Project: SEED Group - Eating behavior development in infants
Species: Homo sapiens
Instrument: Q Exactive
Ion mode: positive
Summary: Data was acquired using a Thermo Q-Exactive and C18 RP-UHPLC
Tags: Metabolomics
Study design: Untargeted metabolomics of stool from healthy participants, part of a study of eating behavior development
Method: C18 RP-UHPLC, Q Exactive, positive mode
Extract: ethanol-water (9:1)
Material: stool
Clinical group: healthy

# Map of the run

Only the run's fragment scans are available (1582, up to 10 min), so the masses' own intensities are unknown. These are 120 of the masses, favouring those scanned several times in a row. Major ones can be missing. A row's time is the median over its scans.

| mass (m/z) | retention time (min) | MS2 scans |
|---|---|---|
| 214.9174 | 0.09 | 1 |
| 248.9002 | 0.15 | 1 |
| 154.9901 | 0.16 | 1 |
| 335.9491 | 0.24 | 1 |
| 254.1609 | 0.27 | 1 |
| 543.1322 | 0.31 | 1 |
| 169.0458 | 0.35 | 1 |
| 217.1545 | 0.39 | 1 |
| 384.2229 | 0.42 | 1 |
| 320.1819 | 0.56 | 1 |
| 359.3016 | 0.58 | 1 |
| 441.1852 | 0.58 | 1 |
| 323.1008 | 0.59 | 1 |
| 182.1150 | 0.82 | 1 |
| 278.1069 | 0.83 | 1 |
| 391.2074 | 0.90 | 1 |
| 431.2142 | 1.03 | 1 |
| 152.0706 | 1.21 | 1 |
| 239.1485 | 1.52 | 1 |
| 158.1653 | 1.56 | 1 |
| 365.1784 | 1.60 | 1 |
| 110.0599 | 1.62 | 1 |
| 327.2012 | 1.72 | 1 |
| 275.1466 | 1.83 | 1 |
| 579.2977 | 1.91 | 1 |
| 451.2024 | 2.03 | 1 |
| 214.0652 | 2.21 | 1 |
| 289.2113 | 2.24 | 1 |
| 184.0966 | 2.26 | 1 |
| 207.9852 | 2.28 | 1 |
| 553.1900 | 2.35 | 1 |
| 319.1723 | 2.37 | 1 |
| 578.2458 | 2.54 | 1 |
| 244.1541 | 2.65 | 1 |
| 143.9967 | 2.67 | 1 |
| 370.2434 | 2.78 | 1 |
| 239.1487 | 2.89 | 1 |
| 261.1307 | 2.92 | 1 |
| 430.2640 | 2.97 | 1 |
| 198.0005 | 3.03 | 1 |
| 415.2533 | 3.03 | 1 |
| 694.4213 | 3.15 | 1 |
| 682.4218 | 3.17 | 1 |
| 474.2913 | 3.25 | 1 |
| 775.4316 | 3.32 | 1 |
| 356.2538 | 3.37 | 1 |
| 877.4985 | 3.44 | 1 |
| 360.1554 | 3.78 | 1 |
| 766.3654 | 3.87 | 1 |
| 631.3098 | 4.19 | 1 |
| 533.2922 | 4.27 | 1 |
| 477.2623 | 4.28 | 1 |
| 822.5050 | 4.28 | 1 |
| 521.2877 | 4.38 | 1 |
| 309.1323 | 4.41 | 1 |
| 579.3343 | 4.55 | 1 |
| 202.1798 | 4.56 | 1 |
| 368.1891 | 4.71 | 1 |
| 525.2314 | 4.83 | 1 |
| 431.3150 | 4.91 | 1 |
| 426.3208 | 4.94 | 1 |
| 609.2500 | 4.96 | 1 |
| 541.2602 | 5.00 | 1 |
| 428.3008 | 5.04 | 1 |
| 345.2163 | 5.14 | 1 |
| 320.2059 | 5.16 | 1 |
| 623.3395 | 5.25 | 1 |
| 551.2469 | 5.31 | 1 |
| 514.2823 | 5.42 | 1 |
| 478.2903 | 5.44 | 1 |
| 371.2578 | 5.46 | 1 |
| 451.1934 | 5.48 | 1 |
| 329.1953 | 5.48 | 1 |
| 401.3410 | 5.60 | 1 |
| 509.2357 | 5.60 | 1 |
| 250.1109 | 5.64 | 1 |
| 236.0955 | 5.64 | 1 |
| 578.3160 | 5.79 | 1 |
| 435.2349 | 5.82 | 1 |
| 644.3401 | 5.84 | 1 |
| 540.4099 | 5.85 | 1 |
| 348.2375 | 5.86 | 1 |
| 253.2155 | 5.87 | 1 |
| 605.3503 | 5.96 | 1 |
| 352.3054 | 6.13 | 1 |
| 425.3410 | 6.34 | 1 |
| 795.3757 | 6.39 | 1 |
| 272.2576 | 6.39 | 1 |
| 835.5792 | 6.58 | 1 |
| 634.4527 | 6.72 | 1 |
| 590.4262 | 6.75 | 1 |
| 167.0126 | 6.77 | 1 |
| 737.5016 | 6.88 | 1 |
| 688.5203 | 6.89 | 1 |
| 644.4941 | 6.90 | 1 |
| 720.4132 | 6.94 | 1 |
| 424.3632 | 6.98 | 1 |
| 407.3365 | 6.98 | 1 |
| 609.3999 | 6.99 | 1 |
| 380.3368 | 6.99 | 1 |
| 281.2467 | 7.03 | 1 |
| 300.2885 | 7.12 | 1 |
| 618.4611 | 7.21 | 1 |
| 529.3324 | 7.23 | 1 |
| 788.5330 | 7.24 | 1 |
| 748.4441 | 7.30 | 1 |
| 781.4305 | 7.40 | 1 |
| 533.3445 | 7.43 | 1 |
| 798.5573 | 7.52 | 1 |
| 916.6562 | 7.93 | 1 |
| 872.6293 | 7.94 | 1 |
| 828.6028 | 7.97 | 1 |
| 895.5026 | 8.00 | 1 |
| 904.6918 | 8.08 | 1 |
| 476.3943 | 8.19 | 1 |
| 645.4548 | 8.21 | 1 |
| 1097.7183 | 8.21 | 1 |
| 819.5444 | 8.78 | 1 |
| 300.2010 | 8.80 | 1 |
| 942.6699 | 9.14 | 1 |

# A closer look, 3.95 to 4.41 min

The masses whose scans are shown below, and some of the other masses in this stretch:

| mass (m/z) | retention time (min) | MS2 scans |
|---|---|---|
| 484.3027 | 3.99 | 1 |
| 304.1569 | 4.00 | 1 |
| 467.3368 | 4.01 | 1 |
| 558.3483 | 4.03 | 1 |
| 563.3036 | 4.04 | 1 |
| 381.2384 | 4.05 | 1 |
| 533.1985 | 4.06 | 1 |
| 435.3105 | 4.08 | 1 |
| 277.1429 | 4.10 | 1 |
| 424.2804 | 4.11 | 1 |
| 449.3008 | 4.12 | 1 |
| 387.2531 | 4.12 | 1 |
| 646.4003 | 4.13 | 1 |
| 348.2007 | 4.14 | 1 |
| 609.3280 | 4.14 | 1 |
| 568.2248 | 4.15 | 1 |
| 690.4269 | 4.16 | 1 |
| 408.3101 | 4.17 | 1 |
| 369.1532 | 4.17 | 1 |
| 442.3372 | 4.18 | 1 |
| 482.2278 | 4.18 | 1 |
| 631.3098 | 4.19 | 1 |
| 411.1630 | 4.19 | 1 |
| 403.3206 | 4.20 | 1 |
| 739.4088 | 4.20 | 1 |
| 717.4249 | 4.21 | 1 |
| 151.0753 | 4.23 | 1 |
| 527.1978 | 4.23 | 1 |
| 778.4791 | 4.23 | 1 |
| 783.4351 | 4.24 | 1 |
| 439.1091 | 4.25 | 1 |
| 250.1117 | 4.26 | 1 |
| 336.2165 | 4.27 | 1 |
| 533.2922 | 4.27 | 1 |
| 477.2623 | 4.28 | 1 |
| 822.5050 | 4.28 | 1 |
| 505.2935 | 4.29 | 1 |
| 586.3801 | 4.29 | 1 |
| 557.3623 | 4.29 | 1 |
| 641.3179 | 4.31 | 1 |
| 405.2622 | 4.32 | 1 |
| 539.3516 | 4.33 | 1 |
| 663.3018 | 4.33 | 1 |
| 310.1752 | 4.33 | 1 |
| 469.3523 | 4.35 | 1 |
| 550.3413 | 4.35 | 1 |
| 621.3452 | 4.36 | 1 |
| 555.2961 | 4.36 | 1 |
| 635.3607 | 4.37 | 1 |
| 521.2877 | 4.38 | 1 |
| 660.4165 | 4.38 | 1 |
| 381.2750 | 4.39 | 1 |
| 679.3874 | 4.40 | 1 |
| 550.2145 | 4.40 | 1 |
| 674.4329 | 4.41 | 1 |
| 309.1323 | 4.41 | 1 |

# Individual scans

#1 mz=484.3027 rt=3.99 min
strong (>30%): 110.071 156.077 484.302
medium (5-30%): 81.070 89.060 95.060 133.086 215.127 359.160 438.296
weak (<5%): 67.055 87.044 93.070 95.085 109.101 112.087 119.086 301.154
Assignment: C24H42N3O7+; most likely C24H41N3O7 as [M+H]+. No structure assigned. (p = 0.77). Class: Carboxylic acids and derivatives. This scan alone may not settle the call.
Peak formulas, by exact mass: 484.302 C24H42N3O7+ (precursor) | 438.296 C23H40N3O5+ (CH2O2 lost) | 215.127 C11H19O4+ | 156.077 C6H10N3O2+ | 119.086 C9H11+ | 112.087 C5H10N3+ | 110.071 C5H8N3+ | 109.101 C8H13+ | 95.085 C7H11+ | 95.060 C5H7N2+ | 93.070 C7H9+ | 87.044 C4H7O2+ | 81.070 C6H9+ | 67.055 C5H7+

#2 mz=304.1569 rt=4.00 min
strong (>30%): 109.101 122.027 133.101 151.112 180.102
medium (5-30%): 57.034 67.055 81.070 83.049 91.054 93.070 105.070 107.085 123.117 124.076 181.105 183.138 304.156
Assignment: C14H26NO4S+; most likely C14H25NO4S as [M+H]+. No structure assigned. (p = 0.97). Class: Carboxylic acids and derivatives.
Peak formulas, by exact mass: 304.156 C14H26NO4S+ (precursor) | 183.138 C11H19O2+ | 180.102 C10H14NO2+ | 151.112 C10H15O+ | 124.076 C7H10NO+ | 123.117 C9H15+ | 122.027 C3H8NO2S+ | 109.101 C8H13+ | 107.085 C8H11+ | 105.070 C8H9+ | 93.070 C7H9+ | 91.054 C7H7+ | 83.049 C5H7O+ | 81.070 C6H9+ | 67.055 C5H7+ | 57.034 C3H5O+

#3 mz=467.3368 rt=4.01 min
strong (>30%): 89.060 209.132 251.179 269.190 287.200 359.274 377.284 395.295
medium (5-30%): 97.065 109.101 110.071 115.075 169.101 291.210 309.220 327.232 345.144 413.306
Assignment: C27H47O6+; most likely C27H46O6 as [M+H]+. No structure assigned. (p = 0.81). Class: Steroids and steroid derivatives.
Peak formulas, by exact mass: 413.306 C27H41O3+ (3 H2O lost) | 395.295 C27H39O2+ | 377.284 C27H37O+ | 251.179 C19H23+ | 209.132 C16H17+ | 169.101 C13H13+ | 115.075 C6H11O2+ | 109.101 C8H13+ | 97.065 C6H9O+

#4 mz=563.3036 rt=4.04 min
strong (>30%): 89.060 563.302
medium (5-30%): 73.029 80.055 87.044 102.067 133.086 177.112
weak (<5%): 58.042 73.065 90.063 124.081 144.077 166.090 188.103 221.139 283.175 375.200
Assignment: C25H48NaO12+; most likely C25H48O12 as [M+Na]+. No structure assigned. Another ion of the same compound would help confirm this. (p = 0.83).
Peak formulas, by exact mass: 563.302 C25H48NaO12+ (precursor) | 177.112 C8H17O4+ | 89.060 C4H9O2+ | 87.044 C4H7O2+ | 73.065 C4H9O+ | 73.029 C3H5O2+

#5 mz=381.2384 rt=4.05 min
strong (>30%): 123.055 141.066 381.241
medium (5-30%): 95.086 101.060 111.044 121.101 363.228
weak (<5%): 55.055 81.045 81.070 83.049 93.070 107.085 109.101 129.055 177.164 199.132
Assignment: Tentative composition C20H33N2O5+. (p = 0.55).
Peak formulas, by exact mass: 381.241 C20H33N2O5+ (precursor) | 363.228 C20H31N2O4+ (H2O lost) | 199.132 C11H19O3+ | 177.164 C13H21+ | 141.066 C6H9N2O2+ | 129.055 C6H9O3+ | 123.055 C6H7N2O+ | 121.101 C9H13+ | 111.044 C6H7O2+ | 109.101 C8H13+ | 107.085 C8H11+ | 101.060 C5H9O2+ | 95.086 C7H11+ | 93.070 C7H9+ | 83.049 C5H7O+ | 81.070 C6H9+ | 81.045 C4H5N2+ | 55.055 C4H7+

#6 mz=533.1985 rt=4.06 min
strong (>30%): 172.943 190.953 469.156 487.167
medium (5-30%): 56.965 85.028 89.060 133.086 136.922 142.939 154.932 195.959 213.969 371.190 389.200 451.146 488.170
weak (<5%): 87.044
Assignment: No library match. No confident formula. Low-mass fragments fit 89.060 C4H9O2+, 85.028 C4H5O2+. Often a marker: 89.060 (polyethylene glycol unit); isomers are possible.

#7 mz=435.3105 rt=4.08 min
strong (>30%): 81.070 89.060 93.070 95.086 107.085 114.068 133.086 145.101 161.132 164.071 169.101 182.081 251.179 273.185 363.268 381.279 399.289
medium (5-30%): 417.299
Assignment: Ion formula C26H43O5+; adduct and structure open. (p = 0.99).
Peak formulas, by exact mass: 417.299 C26H41O4+ (H2O lost) | 399.289 C26H39O3+ (2 H2O lost) | 381.279 C26H37O2+ (3 H2O lost) | 363.268 C26H35O+ | 273.185 C18H25O2+ | 169.101 C13H13+ | 161.132 C12H17+ | 145.101 C11H13+ | 107.085 C8H11+ | 95.086 C7H11+ | 93.070 C7H9+ | 81.070 C6H9+

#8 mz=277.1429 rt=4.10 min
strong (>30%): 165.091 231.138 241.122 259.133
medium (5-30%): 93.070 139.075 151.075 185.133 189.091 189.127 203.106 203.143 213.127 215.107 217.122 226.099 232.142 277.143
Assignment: C16H21O4+; most likely C16H20O4 as [M+H]+. No structure assigned. (p = 0.85).
Possible structures (probability): 0.21 CC1=C(C)C(=O)C(CCC2(C)CCC(=O)O2)=C(C)C1=O as [M+H]+ | 0.16 CC(=CCC1=C(C)C(=O)C(C)=C(C)C1=O)CCC(=O)O as [M+H]+ | 0.07 Tocopheronic acid, CC1=C(C)C(=O)C(CCC(C)(O)CCC(=O)O)=C(C)C1=O as [M+H-H2O]+ | 0.56 other
Peak formulas, by exact mass: 277.143 C16H21O4+ (precursor) | 259.133 C16H19O3+ (H2O lost) | 241.122 C16H17O2+ (2 H2O lost) | 231.138 C15H19O2+ (CH2O2 lost) | 217.122 C14H17O2+ (C2H4O2 lost) | 215.107 C14H15O2+ (C2H6O2 lost) | 213.127 C15H17O+ (CH2O2 + H2O lost) | 203.143 C14H19O+ (C2H2O3 lost) | 203.106 C13H15O2+ (C3H6O2 lost) | 189.127 C13H17O+ (C3H4O3 lost) | 189.091 C12H13O2+ (C4H8O2 lost) | 185.133 C14H17+ (C2H4O4 lost) | 165.091 C10H13O2+ | 151.075 C9H11O2+ | 139.075 C8H11O2+ | 93.070 C7H9+

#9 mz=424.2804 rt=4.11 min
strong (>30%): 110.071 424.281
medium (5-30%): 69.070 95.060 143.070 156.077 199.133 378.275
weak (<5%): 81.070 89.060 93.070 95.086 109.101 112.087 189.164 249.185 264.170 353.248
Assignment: Ion C22H38N3O5+; neutral C22H37N3O5, RDBE 6; structure open.
Peak formulas, by exact mass: 424.281 C22H38N3O5+ (precursor) | 378.275 C21H36N3O3+ (CH2O2 lost) | 264.170 C14H22N3O2+ | 249.185 C16H25O2+ | 199.133 C11H19O3+ | 189.164 C14H21+ | 156.077 C6H10N3O2+ | 143.070 C7H11O3+ | 112.087 C5H10N3+ | 110.071 C5H8N3+ | 109.101 C8H13+ | 95.086 C7H11+ | 95.060 C5H7N2+ | 93.070 C7H9+ | 81.070 C6H9+ | 69.070 C5H9+

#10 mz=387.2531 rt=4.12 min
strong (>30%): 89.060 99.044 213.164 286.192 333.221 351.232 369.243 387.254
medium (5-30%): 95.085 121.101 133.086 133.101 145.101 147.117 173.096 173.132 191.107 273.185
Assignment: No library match. No confident formula. Mass differences fit H2O to 369.243, 2 H2O to 351.232, 3 H2O to 333.221. Low-mass fragments fit 173.132 C13H17+, 147.117 C11H15+, 145.101 C11H13+, 121.101 C9H13+, 95.085 C7H11+, 89.060 C4H9O2+. Often a marker: 89.060 (polyethylene glycol unit); isomers are possible.

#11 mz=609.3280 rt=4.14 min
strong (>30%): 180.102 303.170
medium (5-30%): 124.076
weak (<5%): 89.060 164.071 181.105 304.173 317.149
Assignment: Tentative composition C33H45N4O7+. (p = 0.87). Class: Tetrapyrroles and derivatives.
Peak formulas, by exact mass: 303.170 C17H23N2O3+ | 180.102 C10H14NO2+ | 124.076 C7H10NO+

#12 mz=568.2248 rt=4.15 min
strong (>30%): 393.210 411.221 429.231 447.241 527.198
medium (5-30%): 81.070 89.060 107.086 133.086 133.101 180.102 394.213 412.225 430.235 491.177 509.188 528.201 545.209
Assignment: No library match. No confident formula. Low-mass fragments fit 107.086 C8H11+, 89.060 C4H9O2+, 81.070 C6H9+.

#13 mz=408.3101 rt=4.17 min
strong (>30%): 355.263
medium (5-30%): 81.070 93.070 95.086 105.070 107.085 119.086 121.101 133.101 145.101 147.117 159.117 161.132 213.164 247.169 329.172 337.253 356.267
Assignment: [M+NH4]+ of C24H38O4; a weak lead is 7alpha-hydroxy-3-oxo-5beta-cholan-24-oate, CC(CCC(=O)O)C1CCC2C3C(O)CC4CC(=O)CCC4(C)C3CCC12C or something close to it. (p = 0.65). Class: Steroids and steroid derivatives.
Peak formulas, by exact mass: 355.263 C24H35O2+ (2 H2O + NH3 lost) | 337.253 C24H33O+ | 247.169 C16H23O2+ | 213.164 C16H21+ | 161.132 C12H17+ | 159.117 C12H15+ | 147.117 C11H15+ | 145.101 C11H13+ | 121.101 C9H13+ | 119.086 C9H11+ | 107.085 C8H11+ | 105.070 C8H9+ | 95.086 C7H11+ | 93.070 C7H9+ | 81.070 C6H9+

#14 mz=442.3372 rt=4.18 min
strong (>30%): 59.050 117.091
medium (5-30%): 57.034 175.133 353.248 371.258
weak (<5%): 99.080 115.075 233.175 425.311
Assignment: [M+NH4]+ of C21H44O8, probably PPG (7), CC(O)COC(C)COC(C)COC(C)COC(C)COC(C)COC(C)CO. (p = 0.86). Class: Organooxygen compounds.
Possible structures for C21H44O8 [M+NH4]+ (probability): 0.86 PPG (7), CC(O)COC(C)COC(C)COC(C)COC(C)COC(C)COC(C)CO | 0.03 CC(O)COCC(C)OCC(C)OCC(C)OCC(C)OCC(C)OCC(C)O | 0.11 other
Peak formulas, by exact mass: 175.133 C9H19O3+ | 117.091 C6H13O2+ | 59.050 C3H7O+ | 57.034 C3H5O+

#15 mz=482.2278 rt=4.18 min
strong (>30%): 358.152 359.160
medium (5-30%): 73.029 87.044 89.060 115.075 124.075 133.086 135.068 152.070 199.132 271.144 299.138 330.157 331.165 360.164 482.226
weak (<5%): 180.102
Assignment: C26H32N3O6+; most likely C26H31N3O6 as [M+H]+. No structure assigned. (p = 0.75). Class: Tetrapyrroles and derivatives.
Peak formulas, by exact mass: 482.226 C26H32N3O6+ (precursor) | 359.160 C19H23N2O5+ | 358.152 C19H22N2O5+• | 331.165 C18H23N2O4+ | 330.157 C18H22N2O4+• | 299.138 C17H19N2O3+ | 271.144 C16H19N2O2+ | 199.132 C11H19O3+ | 180.102 C10H14NO2+ | 152.070 C8H10NO2+ | 124.075 C7H10NO+ | 115.075 C6H11O2+ | 87.044 C4H7O2+ | 73.029 C3H5O2+

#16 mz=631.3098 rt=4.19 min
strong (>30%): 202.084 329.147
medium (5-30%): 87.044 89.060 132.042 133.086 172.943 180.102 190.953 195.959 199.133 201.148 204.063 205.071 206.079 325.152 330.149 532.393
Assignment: C33H44N4NaO7+; most likely C33H44N4O7 as [M+Na]+. No structure assigned. Another ion of the same compound would help confirm this. (p = 0.74).
Peak formulas, by exact mass: 206.079 C9H13NNaO3+ | 204.063 C9H11NNaO3+ | 202.084 C10H13NNaO2+ | 201.148 C11H21O3+ | 199.133 C11H19O3+ | 180.102 C10H14NO2+ | 132.042 C6H7NNaO+ | 87.044 C4H7O2+

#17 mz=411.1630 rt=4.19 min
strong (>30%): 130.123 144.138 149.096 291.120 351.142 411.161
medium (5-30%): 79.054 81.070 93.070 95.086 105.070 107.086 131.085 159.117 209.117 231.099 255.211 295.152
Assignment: C18H28NaO9+; most likely C18H28O9 as [M+Na]+. No structure assigned. (p = 0.90).
Peak formulas, by exact mass: 411.161 C18H28NaO9+ (precursor) | 351.142 C16H24NaO7+ (C2H4O2 lost) | 291.120 C14H20NaO5+ | 231.099 C12H16NaO3+ | 209.117 C12H17O3+ | 159.117 C12H15+ | 149.096 C10H13O+ | 131.085 C10H11+ | 107.086 C8H11+ | 105.070 C8H9+ | 95.086 C7H11+ | 93.070 C7H9+ | 81.070 C6H9+ | 79.054 C6H7+

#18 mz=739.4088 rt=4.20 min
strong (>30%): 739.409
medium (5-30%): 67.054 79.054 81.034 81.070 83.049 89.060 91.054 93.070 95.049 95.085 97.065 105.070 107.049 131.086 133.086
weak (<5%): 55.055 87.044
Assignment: C33H64NaO16+; most likely C33H64O16 as [M+Na]+. No structure assigned. Another ion of the same compound would help confirm this. (p = 0.89).
Peak formulas, by exact mass: 739.409 C33H64NaO16+ (precursor) | 131.086 C10H11+ | 107.049 C7H7O+ | 105.070 C8H9+ | 97.065 C6H9O+ | 95.085 C7H11+ | 95.049 C6H7O+ | 93.070 C7H9+ | 91.054 C7H7+ | 89.060 C4H9O2+ | 87.044 C4H7O2+ | 83.049 C5H7O+ | 81.070 C6H9+ | 81.034 C5H5O+ | 79.054 C6H7+ | 67.054 C5H7+ | 55.055 C4H7+

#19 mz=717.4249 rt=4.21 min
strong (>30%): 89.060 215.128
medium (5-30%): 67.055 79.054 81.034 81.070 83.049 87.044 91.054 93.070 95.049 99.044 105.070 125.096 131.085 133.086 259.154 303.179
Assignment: Appears at about the same time as scan 18, and the two masses fit one molecule, C33H64O16, as [M+Na]+ there and [M+H]+ here. That would make the ion C33H65O16+.
Possible structures for C33H64O16 [M+H]+ (probability): 0.09 O=C(O)CCCCCCCC(=O)OCCOCCOCCOCCOCCOCCOCCOCCOCCOCCOCCOCCO (in silico) | 0.03 O=C(CCCCCCCC(=O)OCCOCCOCCOCCOCCOCCO)OCCOCCOCCOCCOCCOCCO (in silico) | 0.88 other
Peak formulas, by exact mass: 303.179 C15H27O6+ | 259.154 C13H23O5+ | 215.128 C11H19O4+ | 131.085 C10H11+ | 125.096 C8H13O+ | 105.070 C8H9+ | 99.044 C5H7O2+ | 95.049 C6H7O+ | 93.070 C7H9+ | 91.054 C7H7+ | 89.060 C4H9O2+ | 87.044 C4H7O2+ | 83.049 C5H7O+ | 81.070 C6H9+ | 81.034 C5H5O+ | 79.054 C6H7+ | 67.055 C5H7+

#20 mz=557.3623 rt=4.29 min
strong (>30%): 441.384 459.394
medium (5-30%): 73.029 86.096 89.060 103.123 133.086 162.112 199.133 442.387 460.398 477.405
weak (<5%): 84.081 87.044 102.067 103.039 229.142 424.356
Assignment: C29H53N2O6S+; most likely C29H52N2O6S as [M+H]+. No structure assigned. (p = 0.89). Class: Steroids and steroid derivatives.
Possible structures for C29H52N2O6S [M+H]+ (probability): 0.08 CC(CCC(=O)NCCCCCN)C1CCC2C3CCC4CC(OS(=O)(=O)O)CCC4(C)C3CC(O)C12C (in silico) | 0.07 CC(CCC(=O)NCCCCCN)C1CCC2C3C(O)CC4CC(OS(=O)(=O)O)CCC4(C)C3CCC12C (in silico) | 0.85 other
Peak formulas, by exact mass: 477.405 C29H53N2O3+ (SO3 lost) | 459.394 C29H51N2O2+ (H2O4S lost) | 199.133 C11H19O3+ | 162.112 C7H16NO3+ | 103.123 C5H15N2+ | 86.096 C5H12N+ | 73.029 C3H5O2+

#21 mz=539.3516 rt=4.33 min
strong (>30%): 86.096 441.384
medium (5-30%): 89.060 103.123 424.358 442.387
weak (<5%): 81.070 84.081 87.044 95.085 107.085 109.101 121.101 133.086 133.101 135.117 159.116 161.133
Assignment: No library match. No confident formula. Low-mass fragments fit 103.123 C5H15N2+, 89.060 C4H9O2+, 86.096 C5H12N+. Often a marker: 86.096 (leucine or isoleucine immonium); isomers are possible.

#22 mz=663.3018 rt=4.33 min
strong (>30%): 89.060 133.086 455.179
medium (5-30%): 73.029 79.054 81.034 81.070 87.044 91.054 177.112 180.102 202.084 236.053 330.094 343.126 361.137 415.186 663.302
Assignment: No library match. No confident formula. Low-mass fragments fit 91.054 C7H7+, 89.060 C4H9O2+, 87.044 C4H7O2+, 81.070 C6H9+, 81.034 C5H5O+, 79.054 C6H7+, 73.029 C3H5O2+. Often a marker: 89.060 (polyethylene glycol unit); isomers are possible.

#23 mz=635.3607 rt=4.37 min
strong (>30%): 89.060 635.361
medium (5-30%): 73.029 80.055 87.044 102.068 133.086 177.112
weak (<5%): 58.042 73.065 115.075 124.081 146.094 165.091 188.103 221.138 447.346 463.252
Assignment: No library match. Candidate ion formulas, none certain: C31H55O13+, score 0.12. Low-mass fragments fit 89.060 C4H9O2+, 87.044 C4H7O2+, 73.065 C4H9O+, 73.029 C3H5O2+. Often a marker: 89.060 (polyethylene glycol unit); isomers are possible.

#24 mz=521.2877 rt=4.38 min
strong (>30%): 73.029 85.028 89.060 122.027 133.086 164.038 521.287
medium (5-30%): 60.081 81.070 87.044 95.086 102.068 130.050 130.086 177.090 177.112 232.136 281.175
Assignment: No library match. No confident formula. Low-mass fragments fit 130.050 C5H8NO3+, 95.086 C7H11+, 89.060 C4H9O2+, 87.044 C4H7O2+, 85.028 C4H5O2+, 81.070 C6H9+, 73.029 C3H5O2+, 60.081 C3H10N+. Often a marker: 89.060 (polyethylene glycol unit), 85.028 (the acylcarnitine marker); isomers are possible.

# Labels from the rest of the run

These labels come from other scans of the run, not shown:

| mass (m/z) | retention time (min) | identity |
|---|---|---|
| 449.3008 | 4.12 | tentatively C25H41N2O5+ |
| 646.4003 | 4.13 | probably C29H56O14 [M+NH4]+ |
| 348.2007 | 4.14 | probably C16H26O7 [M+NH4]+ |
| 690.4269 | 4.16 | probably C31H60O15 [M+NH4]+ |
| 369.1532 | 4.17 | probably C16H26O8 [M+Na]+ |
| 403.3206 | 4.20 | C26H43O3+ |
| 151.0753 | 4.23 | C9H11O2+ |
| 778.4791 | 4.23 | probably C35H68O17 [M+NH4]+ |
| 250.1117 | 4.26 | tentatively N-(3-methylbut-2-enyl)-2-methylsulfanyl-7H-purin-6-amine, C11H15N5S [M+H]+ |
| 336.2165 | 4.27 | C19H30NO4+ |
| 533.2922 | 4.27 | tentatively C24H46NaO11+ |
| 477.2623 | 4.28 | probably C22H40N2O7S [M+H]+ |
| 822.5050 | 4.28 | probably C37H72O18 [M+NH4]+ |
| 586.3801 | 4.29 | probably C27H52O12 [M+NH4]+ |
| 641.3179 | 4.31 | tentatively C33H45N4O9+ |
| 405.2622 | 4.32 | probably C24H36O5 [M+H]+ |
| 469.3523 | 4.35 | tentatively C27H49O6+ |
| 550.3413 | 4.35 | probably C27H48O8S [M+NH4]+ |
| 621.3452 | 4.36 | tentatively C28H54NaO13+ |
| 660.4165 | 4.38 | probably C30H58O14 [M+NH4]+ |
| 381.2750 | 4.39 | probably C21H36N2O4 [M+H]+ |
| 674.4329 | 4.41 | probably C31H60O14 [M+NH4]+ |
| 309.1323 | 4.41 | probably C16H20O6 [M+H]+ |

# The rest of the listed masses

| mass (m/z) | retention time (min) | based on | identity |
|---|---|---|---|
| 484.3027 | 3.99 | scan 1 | probably C24H41N3O7 [M+H]+ |
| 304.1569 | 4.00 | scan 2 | probably C14H25NO4S [M+H]+ |
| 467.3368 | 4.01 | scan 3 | probably C27H46O6 [M+H]+ |
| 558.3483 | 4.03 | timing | probably [M+NH4]+ of the molecule that gives 563.3036 (C25H48O12) |
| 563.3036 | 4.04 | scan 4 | probably C25H48O12 [M+Na]+ |
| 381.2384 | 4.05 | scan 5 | tentatively C20H33N2O5+ |
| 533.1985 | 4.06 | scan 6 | no label |
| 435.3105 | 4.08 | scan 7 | C26H43O5+ |
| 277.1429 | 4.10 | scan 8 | probably C16H20O4 [M+H]+ |
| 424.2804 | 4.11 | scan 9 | C22H38N3O5+ |
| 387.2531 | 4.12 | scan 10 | no label |
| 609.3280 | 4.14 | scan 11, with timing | probably [M+H]+ of the molecule that gives 631.3098 (C33H44N4O7) |
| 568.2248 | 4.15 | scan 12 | no label |
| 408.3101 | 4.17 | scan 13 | tentatively 7alpha-hydroxy-3-oxo-5beta-cholan-24-oate or an isomer, C24H38O4 [M+NH4]+ |
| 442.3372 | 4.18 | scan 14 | likely PPG (7), C21H44O8 [M+NH4]+, usually a lab contaminant |
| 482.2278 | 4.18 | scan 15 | probably C26H31N3O6 [M+H]+ |
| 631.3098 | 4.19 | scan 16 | probably C33H44N4O7 [M+Na]+ |
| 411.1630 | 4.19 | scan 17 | probably C18H28O9 [M+Na]+ |
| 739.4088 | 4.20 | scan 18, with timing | probably [M+Na]+ of the molecule that gives 717.4249 (C33H64O16) |
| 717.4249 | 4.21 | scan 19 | probably C33H64O16 [M+H]+ |
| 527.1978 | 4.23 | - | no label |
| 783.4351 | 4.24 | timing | probably [M+Na]+ of the molecule that gives 778.4791 (C35H68O17) |
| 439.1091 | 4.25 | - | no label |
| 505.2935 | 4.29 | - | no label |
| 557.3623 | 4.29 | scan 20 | probably C29H52N2O6S [M+H]+ |
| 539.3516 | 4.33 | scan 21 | no label |
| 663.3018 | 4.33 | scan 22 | no label |
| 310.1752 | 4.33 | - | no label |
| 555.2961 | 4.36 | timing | probably [M+Na]+ of the molecule that gives 550.3413 (C27H48O8S) |
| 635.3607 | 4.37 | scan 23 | no label |
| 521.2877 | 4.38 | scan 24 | no label |
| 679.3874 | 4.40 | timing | probably [M+Na]+ of the molecule that gives 674.4329 (C31H60O14) |
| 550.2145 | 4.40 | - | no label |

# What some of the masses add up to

- At 4.04 min, 2 masses probably come from one molecule, C25H48O12: 563.3036 [M+Na]+ and 558.3483 [M+NH4]+.
- At 4.19 min, 2 masses probably come from one molecule, C33H44N4O7: 631.3098 [M+Na]+ and 609.3280 [M+H]+.
- At 4.21 min, 2 masses probably come from one molecule, C33H64O16: 717.4249 [M+H]+ and 739.4088 [M+Na]+.
- At 4.23 min, 2 masses probably come from one molecule, C35H68O17: 778.4791 [M+NH4]+ and 783.4351 [M+Na]+.
- At 4.35 min, 2 masses probably come from one molecule, C27H48O8S: 550.3413 [M+NH4]+ and 555.2961 [M+Na]+.
- At 4.41 min, 2 masses probably come from one molecule, C31H60O14: 674.4329 [M+NH4]+ and 679.3874 [M+Na]+.